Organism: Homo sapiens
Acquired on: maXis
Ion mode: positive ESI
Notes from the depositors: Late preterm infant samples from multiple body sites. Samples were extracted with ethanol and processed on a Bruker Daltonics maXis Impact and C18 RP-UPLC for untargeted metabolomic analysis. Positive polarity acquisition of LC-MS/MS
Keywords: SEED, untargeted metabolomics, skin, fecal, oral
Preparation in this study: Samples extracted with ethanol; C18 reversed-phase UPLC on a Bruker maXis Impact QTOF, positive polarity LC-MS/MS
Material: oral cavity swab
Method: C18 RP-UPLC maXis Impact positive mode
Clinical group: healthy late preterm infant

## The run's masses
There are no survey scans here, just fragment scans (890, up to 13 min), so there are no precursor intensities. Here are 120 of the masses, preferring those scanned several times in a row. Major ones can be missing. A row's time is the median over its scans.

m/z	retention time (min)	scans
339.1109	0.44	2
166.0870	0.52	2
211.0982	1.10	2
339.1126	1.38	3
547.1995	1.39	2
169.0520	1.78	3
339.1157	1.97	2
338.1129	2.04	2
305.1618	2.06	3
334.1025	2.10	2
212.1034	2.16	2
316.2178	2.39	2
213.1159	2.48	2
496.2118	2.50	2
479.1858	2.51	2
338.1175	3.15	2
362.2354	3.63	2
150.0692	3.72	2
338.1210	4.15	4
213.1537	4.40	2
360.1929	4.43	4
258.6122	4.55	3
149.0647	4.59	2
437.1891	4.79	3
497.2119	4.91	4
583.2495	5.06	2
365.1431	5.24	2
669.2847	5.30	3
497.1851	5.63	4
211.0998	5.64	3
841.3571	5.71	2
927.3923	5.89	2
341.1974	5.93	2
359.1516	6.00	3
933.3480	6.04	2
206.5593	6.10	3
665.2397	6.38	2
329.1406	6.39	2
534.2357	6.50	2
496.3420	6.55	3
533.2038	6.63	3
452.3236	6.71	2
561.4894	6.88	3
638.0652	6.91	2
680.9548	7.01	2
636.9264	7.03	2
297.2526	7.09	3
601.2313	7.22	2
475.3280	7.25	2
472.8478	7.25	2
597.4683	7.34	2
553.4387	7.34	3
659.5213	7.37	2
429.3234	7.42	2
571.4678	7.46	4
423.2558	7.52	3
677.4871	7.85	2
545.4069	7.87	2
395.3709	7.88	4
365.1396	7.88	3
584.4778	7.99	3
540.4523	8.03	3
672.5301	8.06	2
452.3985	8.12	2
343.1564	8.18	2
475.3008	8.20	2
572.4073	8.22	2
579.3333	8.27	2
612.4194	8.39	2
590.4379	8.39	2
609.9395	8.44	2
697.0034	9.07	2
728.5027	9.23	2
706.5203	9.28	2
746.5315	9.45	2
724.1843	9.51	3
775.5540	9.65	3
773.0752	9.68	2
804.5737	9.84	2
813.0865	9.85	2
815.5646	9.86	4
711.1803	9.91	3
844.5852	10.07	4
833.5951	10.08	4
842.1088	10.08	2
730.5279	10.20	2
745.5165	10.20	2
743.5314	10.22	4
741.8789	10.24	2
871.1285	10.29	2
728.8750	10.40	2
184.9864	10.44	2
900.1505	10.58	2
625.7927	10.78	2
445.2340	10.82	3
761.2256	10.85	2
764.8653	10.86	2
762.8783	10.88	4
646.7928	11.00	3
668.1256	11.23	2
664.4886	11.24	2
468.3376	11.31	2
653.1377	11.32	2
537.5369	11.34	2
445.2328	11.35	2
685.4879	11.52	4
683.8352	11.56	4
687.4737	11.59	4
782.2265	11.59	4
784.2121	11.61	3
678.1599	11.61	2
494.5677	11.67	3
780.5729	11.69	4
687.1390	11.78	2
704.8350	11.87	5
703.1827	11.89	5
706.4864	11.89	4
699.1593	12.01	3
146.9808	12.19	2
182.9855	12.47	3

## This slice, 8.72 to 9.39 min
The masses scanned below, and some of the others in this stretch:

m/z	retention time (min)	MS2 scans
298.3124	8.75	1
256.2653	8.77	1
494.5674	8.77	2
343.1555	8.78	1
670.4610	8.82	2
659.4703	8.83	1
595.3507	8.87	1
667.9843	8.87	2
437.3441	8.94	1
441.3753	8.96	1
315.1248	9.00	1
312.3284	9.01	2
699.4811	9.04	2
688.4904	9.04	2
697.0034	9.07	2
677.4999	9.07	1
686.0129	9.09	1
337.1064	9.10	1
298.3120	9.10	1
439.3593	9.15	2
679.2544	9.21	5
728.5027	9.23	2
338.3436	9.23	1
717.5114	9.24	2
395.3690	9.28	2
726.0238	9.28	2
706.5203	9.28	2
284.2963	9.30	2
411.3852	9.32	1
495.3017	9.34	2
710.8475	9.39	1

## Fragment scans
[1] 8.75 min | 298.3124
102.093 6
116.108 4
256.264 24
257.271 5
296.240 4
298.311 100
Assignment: Tentatively 3-methylbutan-1-amine tetradecanoyl chloride, CCCCCCCCCCCCCC(=O)NCCC(C)C or a related isomer (C19H39NO, [M+H]+). This scan alone may not settle the call. Estimated probability 0.63.
Fragment ions:
- m/z 298.311 C19H40NO+ precursor
- m/z 256.264 C16H34NO+ (loss of C3H6)
- m/z 116.108 C6H14NO+ (loss of C13H26)

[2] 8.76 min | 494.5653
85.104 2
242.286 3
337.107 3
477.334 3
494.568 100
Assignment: Best ion formula, uncertain: C34H72N+.

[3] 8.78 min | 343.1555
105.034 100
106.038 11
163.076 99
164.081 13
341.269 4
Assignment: [M+H]+ of C20H22O5; best candidate, uncertain: Di(propylene glycol) dibenzoate, CC(COCC(C)OC(=O)c1ccccc1)OC(=O)c1ccccc1. Estimated probability 0.61. Class: Benzene and substituted derivatives.
Fragment ions:
- m/z 163.076 C10H11O2+ (loss of C10H12O3)
- m/z 105.034 C7H5O+
Ranked candidates for C20H22O5 [M+H]+:
- Di(propylene glycol) dibenzoate, CC(COCC(C)OC(=O)c1ccccc1)OC(=O)c1ccccc1, p=61%
- 2-(2-benzoyloxypropoxy)propyl benzoate, CC(COC(=O)c1ccccc1)OCC(C)OC(=O)c1ccccc1, p=11%
- 3-(3-benzoyloxypropoxy)propyl benzoate, O=C(OCCCOCCCOC(=O)c1ccccc1)c1ccccc1, p=10%
- 2-(1-benzoyloxypropan-2-yloxy)propyl benzoate, CC(COC(=O)c1ccccc1)OC(C)COC(=O)c1ccccc1, p=9%
- not listed, p=9%

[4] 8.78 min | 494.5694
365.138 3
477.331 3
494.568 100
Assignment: The ion is C34H72N+. This scan alone may not settle the call.

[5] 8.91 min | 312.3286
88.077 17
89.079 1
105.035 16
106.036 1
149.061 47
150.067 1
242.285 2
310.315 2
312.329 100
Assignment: The ion is C20H42NO+. This scan alone may not settle the call.

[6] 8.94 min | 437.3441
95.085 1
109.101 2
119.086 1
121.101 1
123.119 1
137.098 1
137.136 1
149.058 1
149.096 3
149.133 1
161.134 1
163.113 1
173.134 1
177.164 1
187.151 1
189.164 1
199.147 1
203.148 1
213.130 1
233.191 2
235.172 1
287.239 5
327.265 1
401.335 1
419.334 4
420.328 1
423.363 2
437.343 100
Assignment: Best ion formula, uncertain: C30H45O2+. Estimated probability 0.58.
Fragment ions:
- m/z 437.343 C30H45O2+ precursor
- m/z 419.334 C30H43O+ (loss of H2O)
- m/z 327.265 C23H35O+ (loss of C7H10O)
- m/z 287.239 C20H31O+ (loss of C10H14O)
- m/z 235.172 C15H23O2+
- m/z 233.191 C16H25O+
- m/z 213.130 C15H17O+
- m/z 199.147 C15H19+
- m/z 189.164 C14H21+
- m/z 177.164 C13H21+
- m/z 173.134 C13H17+
- m/z 163.113 C11H15O+
- m/z 161.134 C12H17+
- m/z 149.133 C11H17+
- m/z 149.096 C10H13O+
- m/z 149.058 C9H9O2+
- m/z 137.098 C9H13O+
- m/z 123.119 C9H15+
- m/z 121.101 C9H13+
- m/z 119.086 C9H11+
- m/z 109.101 C8H13+
- m/z 95.085 C7H11+

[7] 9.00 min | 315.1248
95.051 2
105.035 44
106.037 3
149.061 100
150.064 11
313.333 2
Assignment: [M+H]+ of C18H18O5; probably Diethylene glycol dibenzoate, O=C(OCCOCCOC(=O)c1ccccc1)c1ccccc1 or a near isomer. Estimated probability 0.89.
Fragment ions:
- m/z 149.061 C9H9O2+ (loss of C9H10O3)
- m/z 105.035 C7H5O+
Ranked candidates for C18H18O5 [M+H]+:
- Diethylene glycol dibenzoate, O=C(OCCOCCOC(=O)c1ccccc1)c1ccccc1, p=45%
- not listed, p=55%

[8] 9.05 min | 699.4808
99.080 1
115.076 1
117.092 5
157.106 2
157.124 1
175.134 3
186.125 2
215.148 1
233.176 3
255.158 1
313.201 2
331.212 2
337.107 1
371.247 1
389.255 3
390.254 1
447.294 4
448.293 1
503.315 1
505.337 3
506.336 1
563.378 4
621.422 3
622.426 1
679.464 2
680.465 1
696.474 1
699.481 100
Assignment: Small ions: 157.124 C9H17O2+. Tentative formulas, best first: C35H72O11P+ 0.09.

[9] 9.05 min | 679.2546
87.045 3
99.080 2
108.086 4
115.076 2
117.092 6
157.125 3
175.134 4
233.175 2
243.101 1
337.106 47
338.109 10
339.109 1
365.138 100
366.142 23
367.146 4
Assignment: Tentative formulas, best first: C40H39O10+ 0.22.

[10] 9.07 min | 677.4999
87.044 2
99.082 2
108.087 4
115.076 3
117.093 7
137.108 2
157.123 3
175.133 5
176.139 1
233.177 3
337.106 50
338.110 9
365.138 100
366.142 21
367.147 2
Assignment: Best ion formula, uncertain: C37H70N2NaO7+. This scan alone may not settle the call.

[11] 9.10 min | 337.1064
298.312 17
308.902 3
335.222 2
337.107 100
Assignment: Best ion formula, uncertain: C18H18NaO5+. This scan alone may not settle the call.

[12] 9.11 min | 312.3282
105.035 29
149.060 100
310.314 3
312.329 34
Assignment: The ion is C20H42NO+. This scan alone may not settle the call. Some main peaks are unassigned, so the spectrum may be mixed.

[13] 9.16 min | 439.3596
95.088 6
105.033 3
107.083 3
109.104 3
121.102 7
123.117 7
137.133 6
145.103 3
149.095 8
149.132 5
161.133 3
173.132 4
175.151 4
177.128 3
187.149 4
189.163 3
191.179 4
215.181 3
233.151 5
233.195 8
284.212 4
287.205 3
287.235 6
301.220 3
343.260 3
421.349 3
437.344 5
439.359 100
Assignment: The ion is C30H47O2+. Estimated probability 0.99.
Fragment ions:
- m/z 439.359 C30H47O2+ precursor
- m/z 421.349 C30H45O+ (loss of H2O)
- m/z 343.260 C23H35O2+ (loss of C7H12)
- m/z 301.220 C20H29O2+ (loss of C10H18)
- m/z 287.235 C20H31O+ (loss of C10H16O)
- m/z 215.181 C16H23+
- m/z 191.179 C14H23+
- m/z 189.163 C14H21+
- m/z 187.149 C14H19+
- m/z 177.128 C12H17O+
- m/z 173.132 C13H17+
- m/z 161.133 C12H17+
- m/z 149.132 C11H17+
- m/z 149.095 C10H13O+
- m/z 145.103 C11H13+
- m/z 137.133 C10H17+
- m/z 123.117 C9H15+
- m/z 121.102 C9H13+
- m/z 105.033 C7H5O+

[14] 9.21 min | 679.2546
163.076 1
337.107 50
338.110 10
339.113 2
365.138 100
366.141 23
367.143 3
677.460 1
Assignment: Tentative formulas, best first: C40H39O10+ 0.15.

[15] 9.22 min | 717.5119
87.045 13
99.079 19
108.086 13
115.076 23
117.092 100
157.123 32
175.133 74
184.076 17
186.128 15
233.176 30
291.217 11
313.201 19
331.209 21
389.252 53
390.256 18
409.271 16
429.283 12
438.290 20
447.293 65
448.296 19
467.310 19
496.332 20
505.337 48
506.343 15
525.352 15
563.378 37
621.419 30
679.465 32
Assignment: Small ions: 87.045 C4H7O2+. Tentative formulas, best first: C39H74O9P+ 0.09.

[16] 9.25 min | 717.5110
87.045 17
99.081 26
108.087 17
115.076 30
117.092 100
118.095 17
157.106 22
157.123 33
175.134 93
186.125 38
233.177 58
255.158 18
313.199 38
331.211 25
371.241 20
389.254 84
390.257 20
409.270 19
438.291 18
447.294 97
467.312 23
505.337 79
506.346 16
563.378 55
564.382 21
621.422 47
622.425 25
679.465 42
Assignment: Small ions: 87.045 C4H7O2+. Tentative formulas, best first: C39H74O9P+ 0.27.

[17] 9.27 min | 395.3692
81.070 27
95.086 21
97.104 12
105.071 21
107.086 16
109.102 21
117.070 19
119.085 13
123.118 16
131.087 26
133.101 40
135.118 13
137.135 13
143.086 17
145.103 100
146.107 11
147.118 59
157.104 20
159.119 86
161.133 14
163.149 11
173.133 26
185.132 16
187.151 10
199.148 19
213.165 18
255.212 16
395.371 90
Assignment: Ion C29H47+, likely [M+H-2H2O]+ of C29H50O2; structure open. Estimated probability 0.90.
Fragment ions:
- m/z 395.371 C29H47+ precursor
- m/z 255.212 C19H27+ (loss of C10H20)
- m/z 213.165 C16H21+ (loss of C13H26)
- m/z 199.148 C15H19+ (loss of C14H28)
- m/z 185.132 C14H17+
- m/z 173.133 C13H17+
- m/z 163.149 C12H19+
- m/z 161.133 C12H17+
- m/z 159.119 C12H15+
- m/z 147.118 C11H15+
- m/z 145.103 C11H13+
- m/z 143.086 C11H11+
- m/z 135.118 C10H15+
- m/z 133.101 C10H13+
- m/z 131.087 C10H11+
- m/z 123.118 C9H15+
- m/z 119.085 C9H11+
- m/z 117.070 C9H9+
- m/z 109.102 C8H13+
- m/z 107.086 C8H11+
- m/z 105.071 C8H9+
- m/z 95.086 C7H11+
- m/z 81.070 C6H9+

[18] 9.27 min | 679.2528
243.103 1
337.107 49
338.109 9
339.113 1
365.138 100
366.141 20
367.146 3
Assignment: Tentative formulas, best first: C40H39O10+ 0.16.

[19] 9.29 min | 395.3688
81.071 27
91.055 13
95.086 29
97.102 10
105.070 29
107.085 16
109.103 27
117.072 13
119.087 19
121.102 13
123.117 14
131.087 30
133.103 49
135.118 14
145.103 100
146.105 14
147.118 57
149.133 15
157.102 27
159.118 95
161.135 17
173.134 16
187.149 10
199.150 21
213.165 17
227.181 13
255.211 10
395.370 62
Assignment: Ion C29H47+, likely [M+H-2H2O]+ of C29H50O2; structure open. Estimated probability 0.90.
Fragment ions:
- m/z 395.370 C29H47+ precursor
- m/z 255.211 C19H27+ (loss of C10H20)
- m/z 227.181 C17H23+ (loss of C12H24)
- m/z 213.165 C16H21+ (loss of C13H26)
- m/z 199.150 C15H19+ (loss of C14H28)
- m/z 187.149 C14H19+
- m/z 173.134 C13H17+
- m/z 161.135 C12H17+
- m/z 159.118 C12H15+
- m/z 157.102 C12H13+
- m/z 149.133 C11H17+
- m/z 147.118 C11H15+
- m/z 145.103 C11H13+
- m/z 135.118 C10H15+
- m/z 133.103 C10H13+
- m/z 131.087 C10H11+
- m/z 123.117 C9H15+
- m/z 121.102 C9H13+
- m/z 119.087 C9H11+
- m/z 117.072 C9H9+
- m/z 109.103 C8H13+
- m/z 107.085 C8H11+
- m/z 105.070 C8H9+
- m/z 97.102 C7H13+
- m/z 95.086 C7H11+
- m/z 91.055 C7H7+
- m/z 81.071 C6H9+

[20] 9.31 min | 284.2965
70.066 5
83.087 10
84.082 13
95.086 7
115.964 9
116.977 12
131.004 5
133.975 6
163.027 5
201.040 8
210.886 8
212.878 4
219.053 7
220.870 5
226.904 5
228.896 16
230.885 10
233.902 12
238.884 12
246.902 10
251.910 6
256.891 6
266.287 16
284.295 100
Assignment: The ion is C18H38NO+. This scan alone may not settle the call.

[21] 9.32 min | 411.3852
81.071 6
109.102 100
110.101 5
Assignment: Ion C26H51O3+, likely [M+H]+ of C26H50O3; structure open. This scan alone may not settle the call. Estimated probability 0.87.
Fragment ions:
- m/z 109.102 C8H13+
- m/z 81.071 C6H9+

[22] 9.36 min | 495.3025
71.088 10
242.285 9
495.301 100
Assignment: The ion is C29H45NaO3P+. This ion alone may not settle the call.

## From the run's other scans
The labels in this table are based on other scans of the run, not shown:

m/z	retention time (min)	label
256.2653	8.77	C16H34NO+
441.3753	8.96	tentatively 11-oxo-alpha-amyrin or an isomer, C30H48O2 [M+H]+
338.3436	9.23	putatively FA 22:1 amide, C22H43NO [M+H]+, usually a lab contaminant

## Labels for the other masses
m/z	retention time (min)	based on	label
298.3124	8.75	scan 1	tentatively 3-methylbutan-1-amine tetradecanoyl chloride or an isomer, C19H39NO [M+H]+
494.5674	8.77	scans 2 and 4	tentatively C34H72N+
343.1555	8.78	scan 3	tentatively Di(propylene glycol) dibenzoate, C20H22O5 [M+H]+, usually a lab contaminant
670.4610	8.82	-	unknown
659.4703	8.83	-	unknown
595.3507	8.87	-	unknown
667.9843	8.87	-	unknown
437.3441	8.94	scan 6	tentatively C30H45O2+
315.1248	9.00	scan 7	likely Diethylene glycol dibenzoate or an isomer, C18H18O5 [M+H]+, usually a lab contaminant
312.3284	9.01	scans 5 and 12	probably C20H42NO+
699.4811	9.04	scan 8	unknown
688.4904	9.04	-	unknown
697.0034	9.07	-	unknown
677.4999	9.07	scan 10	tentatively C37H70N2NaO7+
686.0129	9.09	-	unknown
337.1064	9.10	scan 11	tentatively C18H18NaO5+
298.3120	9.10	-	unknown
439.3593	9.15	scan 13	C30H47O2+
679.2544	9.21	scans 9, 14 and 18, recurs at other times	unknown (perhaps background, or a peak's tail)
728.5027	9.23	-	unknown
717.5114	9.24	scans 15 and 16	unknown
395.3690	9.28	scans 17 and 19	probably C29H50O2 [M+H-2H2O]+
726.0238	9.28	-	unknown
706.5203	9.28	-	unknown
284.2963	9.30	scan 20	probably C18H38NO+
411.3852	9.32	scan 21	probably C26H50O3 [M+H]+
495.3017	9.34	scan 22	probably C29H45NaO3P+
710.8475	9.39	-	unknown